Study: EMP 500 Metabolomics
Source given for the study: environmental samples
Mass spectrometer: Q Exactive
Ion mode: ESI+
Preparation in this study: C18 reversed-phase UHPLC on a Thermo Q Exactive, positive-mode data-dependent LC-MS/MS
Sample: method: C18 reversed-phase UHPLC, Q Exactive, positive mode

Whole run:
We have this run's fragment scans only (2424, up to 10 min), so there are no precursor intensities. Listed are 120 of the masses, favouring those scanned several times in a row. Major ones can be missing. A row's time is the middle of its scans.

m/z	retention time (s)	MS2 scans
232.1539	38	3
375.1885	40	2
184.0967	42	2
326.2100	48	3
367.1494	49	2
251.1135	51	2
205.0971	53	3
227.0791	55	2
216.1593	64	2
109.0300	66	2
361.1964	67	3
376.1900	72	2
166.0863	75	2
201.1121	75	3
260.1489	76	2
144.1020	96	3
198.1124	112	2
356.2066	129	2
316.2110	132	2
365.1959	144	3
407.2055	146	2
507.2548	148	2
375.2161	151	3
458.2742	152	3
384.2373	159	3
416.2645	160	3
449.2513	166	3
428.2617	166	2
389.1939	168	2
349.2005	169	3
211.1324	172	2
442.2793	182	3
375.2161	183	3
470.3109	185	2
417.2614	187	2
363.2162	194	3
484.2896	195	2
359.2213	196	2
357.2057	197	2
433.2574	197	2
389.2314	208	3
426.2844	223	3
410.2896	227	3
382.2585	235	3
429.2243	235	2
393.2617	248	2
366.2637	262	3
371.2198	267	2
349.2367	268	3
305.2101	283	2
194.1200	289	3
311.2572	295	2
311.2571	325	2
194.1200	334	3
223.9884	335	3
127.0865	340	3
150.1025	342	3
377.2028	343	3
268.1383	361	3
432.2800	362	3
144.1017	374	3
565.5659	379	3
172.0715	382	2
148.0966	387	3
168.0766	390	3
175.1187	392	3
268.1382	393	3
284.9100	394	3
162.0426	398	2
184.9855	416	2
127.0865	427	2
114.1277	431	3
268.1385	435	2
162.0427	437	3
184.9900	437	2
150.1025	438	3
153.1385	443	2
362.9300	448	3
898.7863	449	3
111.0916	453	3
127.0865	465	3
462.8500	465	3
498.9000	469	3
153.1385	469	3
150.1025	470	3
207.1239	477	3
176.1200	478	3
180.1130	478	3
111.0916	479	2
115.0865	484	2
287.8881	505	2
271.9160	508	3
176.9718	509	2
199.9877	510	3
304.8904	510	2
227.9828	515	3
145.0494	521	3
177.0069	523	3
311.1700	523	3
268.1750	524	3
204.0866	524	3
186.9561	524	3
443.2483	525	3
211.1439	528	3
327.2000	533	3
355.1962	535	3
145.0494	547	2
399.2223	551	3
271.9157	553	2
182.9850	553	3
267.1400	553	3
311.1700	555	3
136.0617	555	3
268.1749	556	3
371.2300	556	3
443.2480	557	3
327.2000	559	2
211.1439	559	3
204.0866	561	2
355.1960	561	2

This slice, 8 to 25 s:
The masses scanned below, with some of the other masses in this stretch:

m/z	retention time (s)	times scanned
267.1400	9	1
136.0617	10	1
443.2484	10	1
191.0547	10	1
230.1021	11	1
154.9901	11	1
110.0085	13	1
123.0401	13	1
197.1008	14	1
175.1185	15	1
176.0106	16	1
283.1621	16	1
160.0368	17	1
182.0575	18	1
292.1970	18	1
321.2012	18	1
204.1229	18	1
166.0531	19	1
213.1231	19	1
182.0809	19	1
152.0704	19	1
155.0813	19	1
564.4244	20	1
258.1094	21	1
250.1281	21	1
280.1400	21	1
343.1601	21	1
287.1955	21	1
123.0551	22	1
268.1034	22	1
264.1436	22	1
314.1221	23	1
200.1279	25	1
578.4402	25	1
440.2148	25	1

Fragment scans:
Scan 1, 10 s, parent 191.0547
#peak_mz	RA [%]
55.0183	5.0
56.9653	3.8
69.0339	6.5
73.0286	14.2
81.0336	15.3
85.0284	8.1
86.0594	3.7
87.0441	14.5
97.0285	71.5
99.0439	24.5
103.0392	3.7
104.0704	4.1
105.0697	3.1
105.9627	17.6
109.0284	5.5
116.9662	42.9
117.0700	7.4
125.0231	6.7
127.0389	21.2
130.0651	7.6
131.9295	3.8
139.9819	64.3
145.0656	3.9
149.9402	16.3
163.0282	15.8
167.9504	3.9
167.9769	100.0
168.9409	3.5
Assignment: Ion formula C7H11O6+; adduct and structure open. Much of the strong signal is not assigned to this ion.

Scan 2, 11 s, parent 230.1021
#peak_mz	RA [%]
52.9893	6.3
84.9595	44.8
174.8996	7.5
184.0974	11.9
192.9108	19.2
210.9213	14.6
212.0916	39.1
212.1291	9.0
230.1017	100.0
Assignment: Best ion formula, uncertain: C10H16NO5+. A better scan would help confirm this.

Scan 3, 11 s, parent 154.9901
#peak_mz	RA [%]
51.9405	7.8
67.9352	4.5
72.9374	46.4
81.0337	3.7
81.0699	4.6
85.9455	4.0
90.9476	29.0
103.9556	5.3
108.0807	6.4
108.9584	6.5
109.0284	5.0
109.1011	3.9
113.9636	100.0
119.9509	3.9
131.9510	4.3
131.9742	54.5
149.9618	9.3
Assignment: Likely inorganic or metal-containing ion.

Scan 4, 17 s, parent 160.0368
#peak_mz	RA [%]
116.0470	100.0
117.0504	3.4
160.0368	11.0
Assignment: Ion C7H7NNaO2+, likely [M+Na]+ of C7H7NO2; structure open.
Ranked candidates for C7H7NO2 [M+Na]+: 2-Pyridylacetic acid, O=C(O)Cc1ccccn1, p=0.19; 6-methylpyridine-2-carboxylic acid, Cc1cccc(C(=O)O)n1, p=0.03; something else, p=0.78
Peak formulas, by exact mass: 116.0470: C6H7NNa+ loss of CO2; 160.0368: precursor

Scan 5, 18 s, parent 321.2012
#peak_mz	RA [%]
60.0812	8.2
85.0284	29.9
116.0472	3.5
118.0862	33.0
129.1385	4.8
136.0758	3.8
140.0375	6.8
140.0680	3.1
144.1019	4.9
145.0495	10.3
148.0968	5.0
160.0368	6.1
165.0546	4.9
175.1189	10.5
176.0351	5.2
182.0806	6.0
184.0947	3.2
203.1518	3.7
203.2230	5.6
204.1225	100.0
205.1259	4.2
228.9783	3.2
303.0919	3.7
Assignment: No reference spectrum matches. Formula candidates: C14H29N2O6+ 0.16. By mass alone: 148.0968 C6H14NO3+, 118.0862 C5H12NO2+, 85.0284 C4H5O2+, 60.0812 C3H10N+. Often a marker: 85.0284 (the acylcarnitine marker); isomers are possible.

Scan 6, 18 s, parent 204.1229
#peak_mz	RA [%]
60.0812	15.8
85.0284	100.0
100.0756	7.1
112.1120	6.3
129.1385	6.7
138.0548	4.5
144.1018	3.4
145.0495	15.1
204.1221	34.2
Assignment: C9H18NO4, seen as [M]+. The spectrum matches Acetylcarnitine, CC(=O)OC(CC(=O)O)C[N+](C)(C)C (MSI level 2).
Peak formulas, by exact mass: 60.0812: C3H10N+ protonated trimethylamine; 85.0284: C4H5O2+ acylcarnitine marker; 144.1018: C7H14NO2+ loss of C2H4O2; 145.0495: C6H9O4+ (piece *CC(CC(=O)O)OC(C)=O); 204.1221: precursor

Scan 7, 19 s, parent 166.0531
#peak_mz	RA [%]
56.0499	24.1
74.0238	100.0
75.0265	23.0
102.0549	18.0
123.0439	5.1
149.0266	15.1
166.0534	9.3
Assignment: [M+H]+, C5H11NO3S, CS(=O)CCC(N)C(=O)O, Methionine sulfoxide [level 2].
Peak formulas, by exact mass: 56.0499: C3H6N+; 74.0238: C2H4NO2+ loss of C3H8OS; 102.0549: C4H8NO2+ (piece *CCC(N)C(=O)O); 149.0266: C5H9O3S+ loss of NH3; 166.0534: precursor

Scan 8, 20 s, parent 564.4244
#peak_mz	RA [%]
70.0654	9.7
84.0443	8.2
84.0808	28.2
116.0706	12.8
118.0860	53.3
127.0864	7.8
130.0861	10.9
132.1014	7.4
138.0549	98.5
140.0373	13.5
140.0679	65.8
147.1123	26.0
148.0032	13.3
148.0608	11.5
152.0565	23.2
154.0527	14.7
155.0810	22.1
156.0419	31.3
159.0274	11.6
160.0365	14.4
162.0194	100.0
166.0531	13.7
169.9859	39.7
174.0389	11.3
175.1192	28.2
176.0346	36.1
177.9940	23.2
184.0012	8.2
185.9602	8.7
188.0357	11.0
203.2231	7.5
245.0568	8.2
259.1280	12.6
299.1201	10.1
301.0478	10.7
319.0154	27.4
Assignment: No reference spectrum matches. No formula scored well. By mass alone: 147.1123 C6H15N2O2+, 138.0549 C7H8NO2+, 118.0860 C5H12NO2+, 116.0706 C5H10NO2+, 84.0808 C5H10N+, 84.0443 C4H6NO+, 70.0654 C4H8N+. Often a marker: 84.0808 (lysine or pipecolate immonium); isomers are possible.

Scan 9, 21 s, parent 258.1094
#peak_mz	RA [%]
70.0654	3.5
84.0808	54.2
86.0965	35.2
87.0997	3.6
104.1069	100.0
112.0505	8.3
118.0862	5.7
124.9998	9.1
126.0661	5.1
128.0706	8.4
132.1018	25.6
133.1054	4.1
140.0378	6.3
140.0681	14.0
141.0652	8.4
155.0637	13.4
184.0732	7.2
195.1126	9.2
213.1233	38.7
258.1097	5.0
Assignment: Ion formula C8H21NO6P+; adduct and structure open. Likely class: Glycerophospholipids.
Peak formulas, by exact mass: 84.0808: C5H10N+; 86.0965: C5H12N+; 104.1069: C5H14NO+; 118.0862: C5H12NO2+; 124.9998: C2H6O4P+; 128.0706: C6H10NO2+; 132.1018: C6H14NO2+; 184.0732: C5H15NO4P+ loss of C3H6O2; 258.1097: precursor

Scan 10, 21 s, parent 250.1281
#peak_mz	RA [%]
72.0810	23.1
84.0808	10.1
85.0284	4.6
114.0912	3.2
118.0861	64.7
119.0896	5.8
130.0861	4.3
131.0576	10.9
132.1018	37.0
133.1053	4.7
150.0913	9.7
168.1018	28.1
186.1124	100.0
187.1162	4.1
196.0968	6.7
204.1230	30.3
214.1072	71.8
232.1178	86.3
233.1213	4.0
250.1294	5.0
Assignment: Ion C10H20NO6+, likely [M+H]+ of C10H19NO6; structure open. Likely class: Carboxylic acids and derivatives.
Ranked candidates for C10H19NO6 [M+H]+: CC(C)C(NCC1(O)OCC(O)C1O)C(=O)O (in silico), p=0.14; CC(C)C(NCC(=O)C(O)C(O)CO)C(=O)O, p=0.13; O=C(O)CCCCNCC1(O)OCC(O)C1O, p=0.04; something else, p=0.69
Peak formulas, by exact mass: 72.0810: C4H10N+; 84.0808: C5H10N+; 85.0284: C4H5O2+; 118.0861: C5H12NO2+; 130.0861: C6H12NO2+; 132.1018: C6H14NO2+; 150.0913: C9H12NO+; 168.1018: C9H14NO2+; 186.1124: C9H16NO3+ loss of CH2O2 + H2O; 196.0968: C10H14NO3+ loss of 3 H2O; 204.1230: C9H18NO4+ loss of CH2O2; 214.1072: C10H16NO4+ loss of 2 H2O; 232.1178: C10H18NO5+ loss of H2O; 250.1294: precursor

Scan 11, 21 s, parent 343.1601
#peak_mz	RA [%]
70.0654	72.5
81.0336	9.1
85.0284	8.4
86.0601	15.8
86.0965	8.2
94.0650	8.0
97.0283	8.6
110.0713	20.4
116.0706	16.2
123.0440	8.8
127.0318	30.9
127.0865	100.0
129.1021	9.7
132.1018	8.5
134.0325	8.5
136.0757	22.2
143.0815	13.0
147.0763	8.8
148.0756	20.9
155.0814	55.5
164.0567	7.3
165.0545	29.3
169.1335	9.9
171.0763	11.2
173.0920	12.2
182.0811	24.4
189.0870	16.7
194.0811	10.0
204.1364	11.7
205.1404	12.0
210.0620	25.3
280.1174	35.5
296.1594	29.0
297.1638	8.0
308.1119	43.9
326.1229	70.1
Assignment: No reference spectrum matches. Formula candidates: C14H23N4O6+ 0.30. By mass alone: 173.0920 C7H13N2O3+, 171.0763 C7H11N2O3+, 164.0567 C6H6N5O+, 155.0814 C7H11N2O2+, 147.0763 C5H11N2O3+, 143.0815 C6H11N2O2+, 136.0757 C8H10NO+, 127.0865 C6H11N2O+, 123.0440 C7H7O2+, 116.0706 C5H10NO2+, 97.0283 C5H5O2+, 94.0650 C6H8N+, 86.0965 C5H12N+, 86.0601 C4H8NO+, 85.0284 C4H5O2+, 81.0336 C5H5O+, 70.0654 C4H8N+. Often a marker: 136.0757 (tyrosine immonium), 70.0654 (proline immonium); isomers are possible.

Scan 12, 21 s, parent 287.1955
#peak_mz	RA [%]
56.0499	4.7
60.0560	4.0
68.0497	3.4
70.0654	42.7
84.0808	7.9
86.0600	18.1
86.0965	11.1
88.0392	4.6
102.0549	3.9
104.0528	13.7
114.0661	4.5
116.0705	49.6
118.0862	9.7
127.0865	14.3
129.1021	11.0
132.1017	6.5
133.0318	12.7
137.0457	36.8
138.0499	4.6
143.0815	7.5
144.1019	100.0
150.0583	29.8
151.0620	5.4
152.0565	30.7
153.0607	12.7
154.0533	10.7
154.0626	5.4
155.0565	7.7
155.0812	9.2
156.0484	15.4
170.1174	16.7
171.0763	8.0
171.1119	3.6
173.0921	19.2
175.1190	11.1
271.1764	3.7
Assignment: Best ion formula, uncertain: C14H27N2O4+. A better scan would help confirm this.
Peak formulas, by exact mass: 56.0499: C3H6N+; 70.0654: C4H8N+; 84.0808: C5H10N+; 86.0600: C4H8NO+; 86.0965: C5H12N+; 88.0392: C3H6NO2+; 116.0705: C5H10NO2+; 118.0862: C5H12NO2+; 127.0865: C6H11N2O+; 129.1021: C6H13N2O+; 132.1017: C6H14NO2+; 143.0815: C6H11N2O2+; 144.1019: C7H14NO2+; 155.0812: C7H11N2O2+; 170.1174: C9H16NO2+; 171.0763: C7H11N2O3+; 173.0921: C7H13N2O3+

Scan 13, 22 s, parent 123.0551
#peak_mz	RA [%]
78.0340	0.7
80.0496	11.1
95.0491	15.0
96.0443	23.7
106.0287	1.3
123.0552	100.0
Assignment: Ion C6H7N2O+, likely [M+H]+ of C6H6N2O; structure open.
Ranked candidates for C6H6N2O [M+H]+: Nicotinamide, NC(=O)c1cccnc1, p=0.48; Isonicotinamide, NC(=O)c1ccncc1, p=0.09; something else, p=0.43
Peak formulas, by exact mass: 80.0496: C5H6N+ loss of HNCO; 96.0443: C5H6NO+ loss of HCN; 106.0287: C6H4NO+ loss of NH3; 123.0552: precursor

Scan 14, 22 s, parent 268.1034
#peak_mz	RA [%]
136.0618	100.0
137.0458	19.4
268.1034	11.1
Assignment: Adenosine, Nc1ncnc2c1ncn2C1OC(CO)C(O)C1O; C10H13N5O4, [M+H]+. No standard was run. Likely class: Purine nucleosides.
Ranked candidates for C10H13N5O4 [M+H]+: Adenosine, Nc1ncnc2c1ncn2C1OC(CO)C(O)C1O, p=0.92; something else, p=0.08
Peak formulas, by exact mass: 136.0618: C5H6N5+ protonated adenine; 137.0458: C5H5N4O+; 268.1034: precursor

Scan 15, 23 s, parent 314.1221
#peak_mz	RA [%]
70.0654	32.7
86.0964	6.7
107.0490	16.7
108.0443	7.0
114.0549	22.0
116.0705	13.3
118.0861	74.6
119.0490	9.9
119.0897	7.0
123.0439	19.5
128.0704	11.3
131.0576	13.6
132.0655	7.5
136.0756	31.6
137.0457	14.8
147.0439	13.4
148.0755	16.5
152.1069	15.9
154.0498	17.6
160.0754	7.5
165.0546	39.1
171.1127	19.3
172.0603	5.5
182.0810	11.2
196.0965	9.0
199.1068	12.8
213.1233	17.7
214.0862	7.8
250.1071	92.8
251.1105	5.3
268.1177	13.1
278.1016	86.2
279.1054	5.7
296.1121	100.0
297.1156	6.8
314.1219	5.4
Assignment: Ion C14H20NO7+, likely [M+H]+ of C14H19NO7; structure open. Likely class: Carboxylic acids and derivatives.
Ranked candidates for C14H19NO7 [M+H]+: O=C(O)C(Cc1ccc(O)cc1)NCC1(O)OCC(O)C1O (in silico), p=0.13; O=C(O)C(Cc1ccc(O)cc1)NCC(=O)C(O)C(O)CO (in silico), p=0.06; something else, p=0.81
Peak formulas, by exact mass: 70.0654: C4H8N+; 86.0964: C5H12N+; 107.0490: C7H7O+; 108.0443: C6H6NO+; 114.0549: C5H8NO2+; 116.0705: C5H10NO2+; 118.0861: C5H12NO2+; 119.0490: C8H7O+; 123.0439: C7H7O2+; 128.0704: C6H10NO2+; 132.0655: C5H10NO3+; 136.0756: C8H10NO+; 147.0439: C9H7O2+; 148.0755: C9H10NO+; 152.1069: C9H14NO+; 154.0498: C7H8NO3+; 160.0754: C10H10NO+; 165.0546: C9H9O3+; 172.0603: C7H10NO4+; 182.0810: C9H12NO3+; 196.0965: C10H14NO3+; 214.0862: C13H12NO2+; 250.1071: C13H16NO4+ loss of CH2O2 + H2O; 268.1177: C13H18NO5+ loss of CH2O2; 278.1016: C14H16NO5+ loss of 2 H2O; 296.1121: C14H18NO6+ loss of H2O; 314.1219: precursor

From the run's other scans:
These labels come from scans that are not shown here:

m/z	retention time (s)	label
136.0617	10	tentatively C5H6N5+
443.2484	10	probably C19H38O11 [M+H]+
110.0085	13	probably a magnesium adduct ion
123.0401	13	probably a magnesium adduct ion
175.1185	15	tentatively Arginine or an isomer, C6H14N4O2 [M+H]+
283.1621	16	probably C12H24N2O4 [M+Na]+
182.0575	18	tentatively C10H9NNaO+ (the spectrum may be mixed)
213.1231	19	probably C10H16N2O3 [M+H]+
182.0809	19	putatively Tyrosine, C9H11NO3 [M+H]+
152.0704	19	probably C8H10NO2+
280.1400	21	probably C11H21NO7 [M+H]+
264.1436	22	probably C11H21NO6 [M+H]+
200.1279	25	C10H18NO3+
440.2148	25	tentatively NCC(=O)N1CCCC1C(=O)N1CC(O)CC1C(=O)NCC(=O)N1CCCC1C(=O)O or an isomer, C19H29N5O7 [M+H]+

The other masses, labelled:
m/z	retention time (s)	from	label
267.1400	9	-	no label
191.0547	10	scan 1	probably C7H11O6+ (the spectrum may be mixed)
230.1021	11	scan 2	tentatively C10H16NO5+
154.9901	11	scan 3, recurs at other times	probably an inorganic or metal-containing ion (perhaps background, or a peak's tail)
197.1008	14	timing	probably [M+Na]+ of the molecule that gives 175.1185 (tentatively Arginine or an isomer)
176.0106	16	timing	probably [M+K]+ of the molecule that gives 160.0368 (C7H7NO2)
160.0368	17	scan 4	probably C7H7NO2 [M+Na]+
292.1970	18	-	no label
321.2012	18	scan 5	no label
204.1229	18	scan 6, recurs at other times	putatively Acetylcarnitine, C9H18NO4 [M]+ (perhaps background, or a peak's tail)
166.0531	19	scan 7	putatively Methionine sulfoxide, C5H11NO3S [M+H]+
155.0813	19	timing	probably [M+NH4]+ of the molecule that gives 160.0368 (C7H7NO2)
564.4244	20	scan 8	no label
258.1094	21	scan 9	C8H21NO6P+
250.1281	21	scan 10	probably C10H19NO6 [M+H]+
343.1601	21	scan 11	no label
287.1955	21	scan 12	tentatively C14H27N2O4+
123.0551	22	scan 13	probably C6H6N2O [M+H]+
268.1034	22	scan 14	Adenosine, C10H13N5O4 [M+H]+
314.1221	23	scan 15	probably C14H19NO7 [M+H]+
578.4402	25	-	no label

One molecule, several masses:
- At 15 s, 2 masses probably come from one molecule, tentatively Arginine or an isomer (C6H14N4O2): 175.1185 [M+H]+ and 197.1008 [M+Na]+.
- At 17 s, 3 masses probably come from one molecule, C7H7NO2: 160.0368 [M+Na]+, 155.0813 [M+NH4]+ and 176.0106 [M+K]+.